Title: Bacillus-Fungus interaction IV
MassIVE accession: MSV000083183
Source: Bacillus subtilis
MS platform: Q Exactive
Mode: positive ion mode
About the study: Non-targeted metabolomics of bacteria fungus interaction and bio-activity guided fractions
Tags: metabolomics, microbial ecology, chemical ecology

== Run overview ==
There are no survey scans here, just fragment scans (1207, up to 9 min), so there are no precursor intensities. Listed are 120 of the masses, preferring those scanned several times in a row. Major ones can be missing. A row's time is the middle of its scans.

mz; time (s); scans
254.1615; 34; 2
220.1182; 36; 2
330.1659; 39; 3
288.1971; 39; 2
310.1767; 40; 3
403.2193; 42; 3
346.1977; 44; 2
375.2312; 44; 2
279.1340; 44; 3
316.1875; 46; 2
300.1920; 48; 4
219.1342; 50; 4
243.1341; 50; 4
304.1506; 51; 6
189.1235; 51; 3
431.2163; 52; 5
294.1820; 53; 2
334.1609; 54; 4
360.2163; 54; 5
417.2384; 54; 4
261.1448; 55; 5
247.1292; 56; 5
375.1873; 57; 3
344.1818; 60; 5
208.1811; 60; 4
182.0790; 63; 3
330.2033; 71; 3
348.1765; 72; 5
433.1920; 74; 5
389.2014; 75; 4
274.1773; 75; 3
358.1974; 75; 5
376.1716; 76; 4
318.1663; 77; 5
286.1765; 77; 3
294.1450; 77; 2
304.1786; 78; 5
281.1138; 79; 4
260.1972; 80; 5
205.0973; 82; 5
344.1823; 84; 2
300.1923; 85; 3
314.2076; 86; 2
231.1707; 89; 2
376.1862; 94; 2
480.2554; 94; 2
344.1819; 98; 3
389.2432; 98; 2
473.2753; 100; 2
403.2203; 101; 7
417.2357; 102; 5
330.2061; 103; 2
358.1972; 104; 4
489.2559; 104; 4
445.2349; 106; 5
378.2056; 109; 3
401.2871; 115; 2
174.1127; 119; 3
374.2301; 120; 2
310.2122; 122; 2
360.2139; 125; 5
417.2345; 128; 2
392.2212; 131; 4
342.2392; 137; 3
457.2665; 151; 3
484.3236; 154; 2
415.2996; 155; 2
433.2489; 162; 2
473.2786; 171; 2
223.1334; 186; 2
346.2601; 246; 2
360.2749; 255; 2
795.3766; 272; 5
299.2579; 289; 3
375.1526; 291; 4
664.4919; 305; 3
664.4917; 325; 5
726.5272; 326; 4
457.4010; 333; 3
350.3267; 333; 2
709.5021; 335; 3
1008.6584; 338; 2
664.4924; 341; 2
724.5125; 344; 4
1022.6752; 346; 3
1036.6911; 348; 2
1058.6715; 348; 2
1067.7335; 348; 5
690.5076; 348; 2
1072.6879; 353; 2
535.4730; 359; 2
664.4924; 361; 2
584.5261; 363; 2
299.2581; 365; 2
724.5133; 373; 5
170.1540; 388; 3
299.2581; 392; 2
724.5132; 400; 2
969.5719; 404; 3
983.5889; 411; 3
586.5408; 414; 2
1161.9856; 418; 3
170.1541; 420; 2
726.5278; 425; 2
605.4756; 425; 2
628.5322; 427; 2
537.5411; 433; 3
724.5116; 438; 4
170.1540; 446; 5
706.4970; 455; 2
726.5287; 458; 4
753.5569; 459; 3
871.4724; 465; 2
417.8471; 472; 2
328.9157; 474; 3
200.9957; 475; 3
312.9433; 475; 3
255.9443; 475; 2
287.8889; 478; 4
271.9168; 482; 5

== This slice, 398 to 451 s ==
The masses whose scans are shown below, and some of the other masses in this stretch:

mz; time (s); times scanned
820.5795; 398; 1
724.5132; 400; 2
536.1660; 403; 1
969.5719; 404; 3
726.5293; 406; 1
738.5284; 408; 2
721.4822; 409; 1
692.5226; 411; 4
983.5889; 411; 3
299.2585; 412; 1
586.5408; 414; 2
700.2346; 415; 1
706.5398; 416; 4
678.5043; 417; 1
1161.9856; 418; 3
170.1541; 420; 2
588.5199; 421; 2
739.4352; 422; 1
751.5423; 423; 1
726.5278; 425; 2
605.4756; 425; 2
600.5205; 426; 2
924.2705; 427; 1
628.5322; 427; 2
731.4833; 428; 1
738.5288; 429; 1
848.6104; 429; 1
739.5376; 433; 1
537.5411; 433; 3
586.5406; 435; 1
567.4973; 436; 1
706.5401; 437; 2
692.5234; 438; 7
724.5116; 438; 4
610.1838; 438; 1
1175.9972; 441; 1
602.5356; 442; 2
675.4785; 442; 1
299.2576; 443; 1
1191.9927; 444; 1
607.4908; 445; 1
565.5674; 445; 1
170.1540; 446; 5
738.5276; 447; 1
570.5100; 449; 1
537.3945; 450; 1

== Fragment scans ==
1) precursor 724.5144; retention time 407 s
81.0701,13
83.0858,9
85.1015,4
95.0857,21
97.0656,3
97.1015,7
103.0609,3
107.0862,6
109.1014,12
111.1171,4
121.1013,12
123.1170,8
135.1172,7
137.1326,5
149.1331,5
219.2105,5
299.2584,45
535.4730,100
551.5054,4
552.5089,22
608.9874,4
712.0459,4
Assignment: PG 31:1, C37H71O10P, [M+NH4]+; phosphatidylglycerol (or its isomer BMP) by its class-specific fragments. Sum composition; the individual chains are not resolved.
Annotated peaks: m/z 81.0701 C6H9+ | m/z 83.0858 C6H11+ | m/z 95.0857 C7H11+ | m/z 97.1015 C7H13+ | m/z 107.0862 C8H11+ | m/z 109.1014 C8H13+ | m/z 121.1013 C9H13+ | m/z 123.1170 C9H15+ | m/z 135.1172 C10H15+ | m/z 137.1326 C10H17+ | m/z 149.1331 C11H17+ | m/z 219.2105 C16H27+ | m/z 299.2584 C18H35O3+ | m/z 535.4730 C34H63O4+ | m/z 551.5054 C35H67O4+

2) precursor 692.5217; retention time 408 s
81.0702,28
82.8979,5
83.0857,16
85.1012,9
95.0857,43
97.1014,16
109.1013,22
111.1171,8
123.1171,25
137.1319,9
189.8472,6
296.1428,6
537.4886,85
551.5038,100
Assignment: [M+H]+ of PE 32:0, C37H74NO8P (rule-based lipid annotation).
Annotated peaks: m/z 81.0702 C6H9+ | m/z 83.0857 C6H11+ | m/z 85.1012 C6H13+ | m/z 95.0857 C7H11+ | m/z 97.1014 C7H13+ | m/z 109.1013 C8H13+ | m/z 111.1171 C8H15+ | m/z 123.1171 C9H15+ | m/z 137.1319 C10H17+ | m/z 537.4886 C34H65O4+ | m/z 551.5038 C35H67O4+

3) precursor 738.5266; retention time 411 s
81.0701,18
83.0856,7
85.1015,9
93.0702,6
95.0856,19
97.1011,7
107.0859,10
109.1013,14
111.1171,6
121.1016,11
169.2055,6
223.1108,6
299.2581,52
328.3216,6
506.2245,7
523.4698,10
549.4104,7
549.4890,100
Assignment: Level 3: PG 32:1 | C38H73O10P | [M+NH4]+. Sum composition; the individual chains are not resolved.
Annotated peaks: m/z 81.0701 C6H9+ | m/z 83.0856 C6H11+ | m/z 85.1015 C6H13+ | m/z 93.0702 C7H9+ | m/z 95.0856 C7H11+ | m/z 97.1011 C7H13+ | m/z 107.0859 C8H11+ | m/z 109.1013 C8H13+ | m/z 111.1171 C8H15+ | m/z 121.1016 C9H13+ | m/z 299.2581 C18H35O3+ | m/z 328.3216 C20H42NO2+ | m/z 549.4890 C35H65O4+

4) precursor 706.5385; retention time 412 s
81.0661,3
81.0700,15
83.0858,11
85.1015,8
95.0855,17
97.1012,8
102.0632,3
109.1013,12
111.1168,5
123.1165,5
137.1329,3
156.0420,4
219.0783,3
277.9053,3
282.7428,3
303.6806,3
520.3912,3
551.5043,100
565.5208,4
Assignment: The ion is C38H77NO8P+. (p = 1.00). Class: Glycerophospholipids.
Annotated peaks: m/z 81.0700 C6H9+ | m/z 83.0858 C6H11+ | m/z 85.1015 C6H13+ | m/z 95.0855 C7H11+ | m/z 97.1012 C7H13+ | m/z 109.1013 C8H13+ | m/z 111.1168 C8H15+ | m/z 123.1165 C9H15+ | m/z 551.5043 C35H67O4+

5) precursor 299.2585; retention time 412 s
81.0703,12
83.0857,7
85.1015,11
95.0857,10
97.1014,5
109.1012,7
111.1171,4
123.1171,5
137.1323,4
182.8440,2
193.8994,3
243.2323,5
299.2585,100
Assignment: The ion is C18H35O3+. Possibly formed in the source. (p = 1.00).
Annotated peaks: m/z 81.0703 C6H9+ | m/z 83.0857 C6H11+ | m/z 85.1015 C6H13+ | m/z 95.0857 C7H11+ | m/z 97.1014 C7H13+ | m/z 109.1012 C8H13+ | m/z 111.1171 C8H15+ | m/z 123.1171 C9H15+ | m/z 137.1323 C10H17+ | m/z 243.2323 C15H31O2+ (C3H4O lost) | m/z 299.2585 precursor

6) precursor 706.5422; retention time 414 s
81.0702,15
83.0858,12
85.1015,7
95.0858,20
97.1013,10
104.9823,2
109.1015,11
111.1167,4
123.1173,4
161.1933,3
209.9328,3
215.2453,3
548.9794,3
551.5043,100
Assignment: The ion is C38H77NO8P+. (p = 1.00).
Annotated peaks: m/z 81.0702 C6H9+ | m/z 83.0858 C6H11+ | m/z 85.1015 C6H13+ | m/z 95.0858 C7H11+ | m/z 97.1013 C7H13+ | m/z 109.1015 C8H13+ | m/z 123.1173 C9H15+ | m/z 551.5043 C35H67O4+

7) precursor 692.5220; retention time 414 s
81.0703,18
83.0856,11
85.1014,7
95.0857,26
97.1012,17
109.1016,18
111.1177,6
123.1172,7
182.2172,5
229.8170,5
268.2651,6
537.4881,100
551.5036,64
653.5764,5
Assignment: PE 32:0, C37H74NO8P, [M+H]+; phosphatidylethanolamine by its class-specific fragments.
Annotated peaks: m/z 81.0703 C6H9+ | m/z 83.0856 C6H11+ | m/z 85.1014 C6H13+ | m/z 95.0857 C7H11+ | m/z 97.1012 C7H13+ | m/z 109.1016 C8H13+ | m/z 111.1177 C8H15+ | m/z 123.1172 C9H15+ | m/z 537.4881 C34H65O4+ | m/z 551.5036 C35H67O4+

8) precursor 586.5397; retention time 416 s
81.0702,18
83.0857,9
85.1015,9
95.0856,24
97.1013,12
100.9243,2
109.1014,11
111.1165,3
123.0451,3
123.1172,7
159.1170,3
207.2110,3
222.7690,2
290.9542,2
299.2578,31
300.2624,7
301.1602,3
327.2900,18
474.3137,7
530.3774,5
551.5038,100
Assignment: Lipid: DG 15:0_17:0 (C35H68O5, [M+NH4]+).
Annotated peaks: m/z 81.0702 C6H9+ | m/z 83.0857 C6H11+ | m/z 85.1015 C6H13+ | m/z 95.0856 C7H11+ | m/z 97.1013 C7H13+ | m/z 109.1014 C8H13+ | m/z 123.1172 C9H15+ | m/z 299.2578 C18H35O3+ | m/z 327.2900 C20H39O3+ | m/z 551.5038 C35H67O4+ (H2O + NH3 lost)

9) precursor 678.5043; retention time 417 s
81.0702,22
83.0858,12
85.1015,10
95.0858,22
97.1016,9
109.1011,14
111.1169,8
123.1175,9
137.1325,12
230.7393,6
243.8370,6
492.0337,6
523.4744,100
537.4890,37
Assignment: Lipid: PE 31:0 (C36H72NO8P, [M+H]+).
Annotated peaks: m/z 81.0702 C6H9+ | m/z 83.0858 C6H11+ | m/z 85.1015 C6H13+ | m/z 95.0858 C7H11+ | m/z 97.1016 C7H13+ | m/z 109.1011 C8H13+ | m/z 111.1169 C8H15+ | m/z 123.1175 C9H15+ | m/z 137.1325 C10H17+ | m/z 523.4744 C33H63O4+ | m/z 537.4890 C34H65O4+

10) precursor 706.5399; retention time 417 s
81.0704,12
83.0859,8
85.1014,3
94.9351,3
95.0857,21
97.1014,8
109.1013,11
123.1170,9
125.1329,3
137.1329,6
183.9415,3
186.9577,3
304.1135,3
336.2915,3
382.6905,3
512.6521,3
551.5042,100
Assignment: The ion is C38H77NO8P+. (p = 1.00). Class: Glycerophospholipids.
Annotated peaks: m/z 81.0704 C6H9+ | m/z 83.0859 C6H11+ | m/z 95.0857 C7H11+ | m/z 97.1014 C7H13+ | m/z 109.1013 C8H13+ | m/z 123.1170 C9H15+ | m/z 137.1329 C10H17+ | m/z 551.5042 C35H67O4+

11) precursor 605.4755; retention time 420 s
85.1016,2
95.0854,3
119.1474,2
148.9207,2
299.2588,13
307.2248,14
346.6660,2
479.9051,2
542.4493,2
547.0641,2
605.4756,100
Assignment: Tentative composition C35H66NaO6+.
Annotated peaks: m/z 85.1016 C6H13+ | m/z 95.0854 C7H11+ | m/z 299.2588 C18H35O3+ | m/z 307.2248 C17H32NaO3+ | m/z 605.4756 precursor

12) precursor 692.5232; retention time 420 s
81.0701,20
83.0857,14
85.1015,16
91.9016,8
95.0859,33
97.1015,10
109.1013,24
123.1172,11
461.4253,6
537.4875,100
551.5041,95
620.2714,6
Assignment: phosphatidylethanolamine; PE 32:0; C37H74NO8P; [M+H]+. Only the total of carbons and double bonds is known.
Annotated peaks: m/z 81.0701 C6H9+ | m/z 83.0857 C6H11+ | m/z 85.1015 C6H13+ | m/z 95.0859 C7H11+ | m/z 97.1015 C7H13+ | m/z 109.1013 C8H13+ | m/z 123.1172 C9H15+ | m/z 537.4875 C34H65O4+ | m/z 551.5041 C35H67O4+

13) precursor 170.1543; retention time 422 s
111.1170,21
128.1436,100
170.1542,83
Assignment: Ion C10H20NO+, likely [M+H]+ of C10H19NO; structure open. (p = 0.90).
Annotated peaks: m/z 111.1170 C8H15+ (C2H5NO lost) | m/z 128.1436 C8H18N+ (C2H2O lost) | m/z 170.1542 precursor

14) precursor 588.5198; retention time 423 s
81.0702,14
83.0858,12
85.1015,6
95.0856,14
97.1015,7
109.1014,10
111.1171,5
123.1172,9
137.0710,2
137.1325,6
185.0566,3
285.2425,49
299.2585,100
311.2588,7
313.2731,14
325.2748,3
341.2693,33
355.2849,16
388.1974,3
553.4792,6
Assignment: Ion C34H70NO6+, likely [M+NH4]+ of C34H66O6; structure open. (p = 0.95).
Annotated peaks: m/z 81.0702 C6H9+ | m/z 83.0858 C6H11+ | m/z 85.1015 C6H13+ | m/z 95.0856 C7H11+ | m/z 97.1015 C7H13+ | m/z 109.1014 C8H13+ | m/z 111.1171 C8H15+ | m/z 123.1172 C9H15+ | m/z 137.1325 C10H17+ | m/z 285.2425 C17H33O3+ | m/z 299.2585 C18H35O3+ | m/z 311.2588 C19H35O3+ | m/z 313.2731 C19H37O3+

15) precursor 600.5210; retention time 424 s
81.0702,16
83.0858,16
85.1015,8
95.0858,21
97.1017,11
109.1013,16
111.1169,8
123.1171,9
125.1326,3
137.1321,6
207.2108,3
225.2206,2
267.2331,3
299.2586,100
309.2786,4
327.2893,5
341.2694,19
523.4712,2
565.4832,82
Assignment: Ion C35H70NO6+, likely [M+NH4]+ of C35H66O6; structure open. (p = 1.00). Class: Glycerolipids.
Annotated peaks: m/z 81.0702 C6H9+ | m/z 83.0858 C6H11+ | m/z 85.1015 C6H13+ | m/z 95.0858 C7H11+ | m/z 97.1017 C7H13+ | m/z 109.1013 C8H13+ | m/z 111.1169 C8H15+ | m/z 123.1171 C9H15+ | m/z 137.1321 C10H17+ | m/z 299.2586 C18H35O3+ | m/z 327.2893 C20H39O3+ | m/z 341.2694 C20H37O4+ | m/z 565.4832 C35H65O5+ (H2O + NH3 lost)

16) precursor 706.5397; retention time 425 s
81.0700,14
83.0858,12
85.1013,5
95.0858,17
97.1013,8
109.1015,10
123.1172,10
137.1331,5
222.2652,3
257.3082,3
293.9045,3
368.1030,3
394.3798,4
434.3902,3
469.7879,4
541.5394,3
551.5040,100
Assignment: The ion is C38H77NO8P+. (p = 1.00). Class: Glycerophospholipids.
Annotated peaks: m/z 81.0700 C6H9+ | m/z 83.0858 C6H11+ | m/z 85.1013 C6H13+ | m/z 95.0858 C7H11+ | m/z 97.1013 C7H13+ | m/z 109.1015 C8H13+ | m/z 123.1172 C9H15+ | m/z 137.1331 C10H17+ | m/z 551.5040 C35H67O4+

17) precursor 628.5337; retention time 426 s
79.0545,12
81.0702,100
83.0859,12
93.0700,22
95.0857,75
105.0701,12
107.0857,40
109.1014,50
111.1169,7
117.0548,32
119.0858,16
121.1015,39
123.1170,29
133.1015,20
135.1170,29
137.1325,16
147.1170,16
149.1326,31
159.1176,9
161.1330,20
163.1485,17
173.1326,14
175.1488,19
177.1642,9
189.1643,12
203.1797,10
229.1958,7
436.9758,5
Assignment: Ion C40H70NO4+, likely [M+NH4]+ of C40H66O4; structure open. (p = 0.98). Class: Prenol lipids.
Annotated peaks: m/z 79.0545 C6H7+ | m/z 81.0702 C6H9+ | m/z 83.0859 C6H11+ | m/z 93.0700 C7H9+ | m/z 95.0857 C7H11+ | m/z 105.0701 C8H9+ | m/z 107.0857 C8H11+ | m/z 109.1014 C8H13+ | m/z 111.1169 C8H15+ | m/z 117.0548 C5H9O3+ | m/z 119.0858 C9H11+ | m/z 121.1015 C9H13+ | m/z 123.1170 C9H15+ | m/z 133.1015 C10H13+ | m/z 135.1170 C10H15+ | m/z 137.1325 C10H17+ | m/z 147.1170 C11H15+ | m/z 149.1326 C11H17+ | m/z 159.1176 C12H15+ | m/z 161.1330 C12H17+ | m/z 163.1485 C12H19+ | m/z 173.1326 C13H17+ | m/z 175.1488 C13H19+ | m/z 177.1642 C13H21+ | m/z 189.1643 C14H21+ | m/z 203.1797 C15H23+ | m/z 229.1958 C17H25+

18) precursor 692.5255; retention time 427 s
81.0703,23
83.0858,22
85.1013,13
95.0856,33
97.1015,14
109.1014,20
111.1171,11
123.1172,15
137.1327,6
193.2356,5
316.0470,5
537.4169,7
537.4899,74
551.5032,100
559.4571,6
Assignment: Level 3: PE 32:0 | C37H74NO8P | [M+H]+.
Annotated peaks: m/z 81.0703 C6H9+ | m/z 83.0858 C6H11+ | m/z 85.1013 C6H13+ | m/z 95.0856 C7H11+ | m/z 97.1015 C7H13+ | m/z 109.1014 C8H13+ | m/z 111.1171 C8H15+ | m/z 123.1172 C9H15+ | m/z 137.1327 C10H17+ | m/z 537.4899 C34H65O4+ | m/z 551.5032 C35H67O4+

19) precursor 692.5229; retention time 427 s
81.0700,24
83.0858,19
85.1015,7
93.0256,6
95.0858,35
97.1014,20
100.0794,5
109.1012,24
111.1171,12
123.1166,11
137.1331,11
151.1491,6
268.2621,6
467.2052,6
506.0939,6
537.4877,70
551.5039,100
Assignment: Lipid: PE 32:0 (C37H74NO8P, [M+H]+).
Annotated peaks: m/z 81.0700 C6H9+ | m/z 83.0858 C6H11+ | m/z 85.1015 C6H13+ | m/z 95.0858 C7H11+ | m/z 97.1014 C7H13+ | m/z 109.1012 C8H13+ | m/z 111.1171 C8H15+ | m/z 123.1166 C9H15+ | m/z 137.1331 C10H17+ | m/z 151.1491 C11H19+ | m/z 537.4877 C34H65O4+ | m/z 551.5039 C35H67O4+

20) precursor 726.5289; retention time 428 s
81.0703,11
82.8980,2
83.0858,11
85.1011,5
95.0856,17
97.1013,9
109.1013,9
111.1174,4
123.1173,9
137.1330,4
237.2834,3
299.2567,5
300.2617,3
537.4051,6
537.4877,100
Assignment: [M+NH4]+ of PG 31:0, C37H73O10P (rule-based lipid annotation).
Annotated peaks: m/z 81.0703 C6H9+ | m/z 83.0858 C6H11+ | m/z 85.1011 C6H13+ | m/z 95.0856 C7H11+ | m/z 97.1013 C7H13+ | m/z 109.1013 C8H13+ | m/z 123.1173 C9H15+ | m/z 137.1330 C10H17+ | m/z 537.4877 C34H65O4+

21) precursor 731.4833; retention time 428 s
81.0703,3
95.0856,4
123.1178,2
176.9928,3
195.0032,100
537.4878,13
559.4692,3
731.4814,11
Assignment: Appears at about the same time as scan 20, and the two masses fit one molecule, C37H73O10P, as [M+NH4]+ there and [M+Na]+ here. So this ion is probably C37H73NaO10P+.
Annotated peaks: m/z 95.0856 C7H11+ | m/z 195.0032 C3H9NaO6P+ | m/z 731.4814 precursor

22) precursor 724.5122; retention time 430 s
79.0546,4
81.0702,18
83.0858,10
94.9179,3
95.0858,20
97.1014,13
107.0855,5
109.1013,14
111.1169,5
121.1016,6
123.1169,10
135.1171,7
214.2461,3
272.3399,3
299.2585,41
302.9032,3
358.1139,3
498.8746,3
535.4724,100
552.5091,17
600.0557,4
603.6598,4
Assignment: Fragments are those of a phosphatidylglycerol (or its isomer BMP). Mass fits PG 31:1, C37H71O10P, as [M+NH4]+.
Annotated peaks: m/z 79.0546 C6H7+ | m/z 81.0702 C6H9+ | m/z 83.0858 C6H11+ | m/z 95.0858 C7H11+ | m/z 97.1014 C7H13+ | m/z 107.0855 C8H11+ | m/z 109.1013 C8H13+ | m/z 111.1169 C8H15+ | m/z 121.1016 C9H13+ | m/z 123.1169 C9H15+ | m/z 135.1171 C10H15+ | m/z 299.2585 C18H35O3+ | m/z 535.4724 C34H63O4+

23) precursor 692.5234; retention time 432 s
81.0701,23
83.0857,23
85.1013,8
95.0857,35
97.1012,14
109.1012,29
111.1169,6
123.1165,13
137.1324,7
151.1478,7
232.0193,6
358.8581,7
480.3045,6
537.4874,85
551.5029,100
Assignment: phosphatidylethanolamine; PE 32:0; C37H74NO8P; [M+H]+. Sum composition; the individual chains are not resolved.
Annotated peaks: m/z 81.0701 C6H9+ | m/z 83.0857 C6H11+ | m/z 85.1013 C6H13+ | m/z 95.0857 C7H11+ | m/z 97.1012 C7H13+ | m/z 109.1012 C8H13+ | m/z 111.1169 C8H15+ | m/z 123.1165 C9H15+ | m/z 137.1324 C10H17+ | m/z 151.1478 C11H19+ | m/z 537.4874 C34H65O4+ | m/z 551.5029 C35H67O4+

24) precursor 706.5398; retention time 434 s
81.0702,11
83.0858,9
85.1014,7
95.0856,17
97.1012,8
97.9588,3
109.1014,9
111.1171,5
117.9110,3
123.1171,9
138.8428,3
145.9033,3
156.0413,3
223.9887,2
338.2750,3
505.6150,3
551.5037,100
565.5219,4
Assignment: The ion is C38H77NO8P+. (p = 1.00). Class: Glycerophospholipids.
Annotated peaks: m/z 81.0702 C6H9+ | m/z 83.0858 C6H11+ | m/z 85.1014 C6H13+ | m/z 95.0856 C7H11+ | m/z 97.1012 C7H13+ | m/z 109.1014 C8H13+ | m/z 111.1171 C8H15+ | m/z 123.1171 C9H15+ | m/z 551.5037 C35H67O4+

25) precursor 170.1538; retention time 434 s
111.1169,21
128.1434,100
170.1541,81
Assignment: Ion C10H20NO+, likely [M+H]+ of C10H19NO; structure open. (p = 0.90).
Annotated peaks: m/z 111.1169 C8H15+ (C2H5NO lost) | m/z 128.1434 C8H18N+ (C2H2O lost) | m/z 170.1541 precursor

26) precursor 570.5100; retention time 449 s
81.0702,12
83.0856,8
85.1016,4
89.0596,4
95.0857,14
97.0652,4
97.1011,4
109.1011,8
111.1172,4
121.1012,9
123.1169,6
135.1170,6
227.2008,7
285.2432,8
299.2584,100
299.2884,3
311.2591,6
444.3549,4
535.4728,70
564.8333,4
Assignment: The fragments point to diacylglycerol: DG 15:0_16:1, C34H64O5, [M+NH4]+.
Annotated peaks: m/z 81.0702 C6H9+ | m/z 83.0856 C6H11+ | m/z 85.1016 C6H13+ | m/z 95.0857 C7H11+ | m/z 97.0652 C6H9O+ | m/z 97.1011 C7H13+ | m/z 109.1011 C8H13+ | m/z 121.1012 C9H13+ | m/z 123.1169 C9H15+ | m/z 135.1170 C10H15+ | m/z 227.2008 C14H27O2+ | m/z 285.2432 C17H33O3+ | m/z 299.2584 C18H35O3+ | m/z 311.2591 C19H35O3+ | m/z 535.4728 C34H63O4+ (H2O + NH3 lost)

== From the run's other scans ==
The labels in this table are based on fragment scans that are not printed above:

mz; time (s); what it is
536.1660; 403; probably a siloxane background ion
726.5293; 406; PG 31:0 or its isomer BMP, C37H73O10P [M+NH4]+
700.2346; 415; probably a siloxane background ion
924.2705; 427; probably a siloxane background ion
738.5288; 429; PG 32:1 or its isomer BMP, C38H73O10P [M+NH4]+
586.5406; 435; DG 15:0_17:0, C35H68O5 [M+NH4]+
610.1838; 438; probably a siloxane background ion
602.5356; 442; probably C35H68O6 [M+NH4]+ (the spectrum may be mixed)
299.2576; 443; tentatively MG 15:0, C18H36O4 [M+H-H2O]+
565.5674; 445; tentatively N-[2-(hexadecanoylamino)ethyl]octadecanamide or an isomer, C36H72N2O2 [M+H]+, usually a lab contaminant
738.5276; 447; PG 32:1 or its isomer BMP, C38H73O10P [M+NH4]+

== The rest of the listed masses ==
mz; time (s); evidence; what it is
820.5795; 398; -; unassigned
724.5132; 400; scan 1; PG 31:1 or its isomer BMP, C37H71O10P [M+NH4]+
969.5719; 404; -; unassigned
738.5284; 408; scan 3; PG 32:1 or its isomer BMP, C38H73O10P [M+NH4]+
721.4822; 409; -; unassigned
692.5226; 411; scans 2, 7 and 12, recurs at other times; PE 32:0, C37H74NO8P [M+H]+ (perhaps background, or a peak's tail)
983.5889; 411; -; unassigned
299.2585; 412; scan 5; C18H35O3+
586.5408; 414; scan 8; DG 15:0_17:0, C35H68O5 [M+NH4]+
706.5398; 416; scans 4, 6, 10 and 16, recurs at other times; C38H77NO8P+ (perhaps background, or a peak's tail)
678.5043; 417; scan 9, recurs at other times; PE 31:0, C36H72NO8P [M+H]+ (perhaps background, or a peak's tail)
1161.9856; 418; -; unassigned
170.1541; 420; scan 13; probably C10H19NO [M+H]+
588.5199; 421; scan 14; probably C34H66O6 [M+NH4]+
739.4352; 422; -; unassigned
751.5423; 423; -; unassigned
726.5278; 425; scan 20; PG 31:0 or its isomer BMP, C37H73O10P [M+NH4]+
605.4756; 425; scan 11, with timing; probably [M+Na]+ of the molecule that gives 600.5205 (C35H66O6)
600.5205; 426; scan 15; probably C35H66O6 [M+NH4]+
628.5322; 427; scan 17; probably C40H66O4 [M+NH4]+
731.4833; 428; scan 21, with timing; probably [M+Na]+ of the molecule that gives 726.5278 (PG 31:0 or its isomer BMP)
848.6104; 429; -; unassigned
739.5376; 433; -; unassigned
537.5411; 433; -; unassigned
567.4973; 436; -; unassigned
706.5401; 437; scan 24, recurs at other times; C38H77NO8P+ (perhaps background, or a peak's tail)
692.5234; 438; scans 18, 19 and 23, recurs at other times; PE 32:0, C37H74NO8P [M+H]+ (perhaps background, or a peak's tail)
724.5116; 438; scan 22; PG 31:1 or its isomer BMP, C37H71O10P [M+NH4]+
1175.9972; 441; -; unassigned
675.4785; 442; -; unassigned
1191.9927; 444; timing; probably [2M+Na]+ of the molecule that gives 602.5356 (C35H68O6)
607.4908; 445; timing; probably [M+Na]+ of the molecule that gives 602.5356 (C35H68O6)
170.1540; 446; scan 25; probably C10H19NO [M+H]+
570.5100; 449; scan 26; DG 15:0_16:1, C34H64O5 [M+NH4]+
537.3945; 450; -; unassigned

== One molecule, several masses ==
- At 425 s, 2 masses probably come from one molecule, PG 31:0 or its isomer BMP (C37H73O10P): 726.5278 [M+NH4]+ and 731.4833 [M+Na]+.
- At 426 s, 2 masses probably come from one molecule, C35H66O6: 600.5205 [M+NH4]+ and 605.4756 [M+Na]+.
- At 442 s, 3 masses probably come from one molecule, C35H68O6: 602.5356 [M+NH4]+, 607.4908 [M+Na]+ and 1191.9927 [2M+Na]+.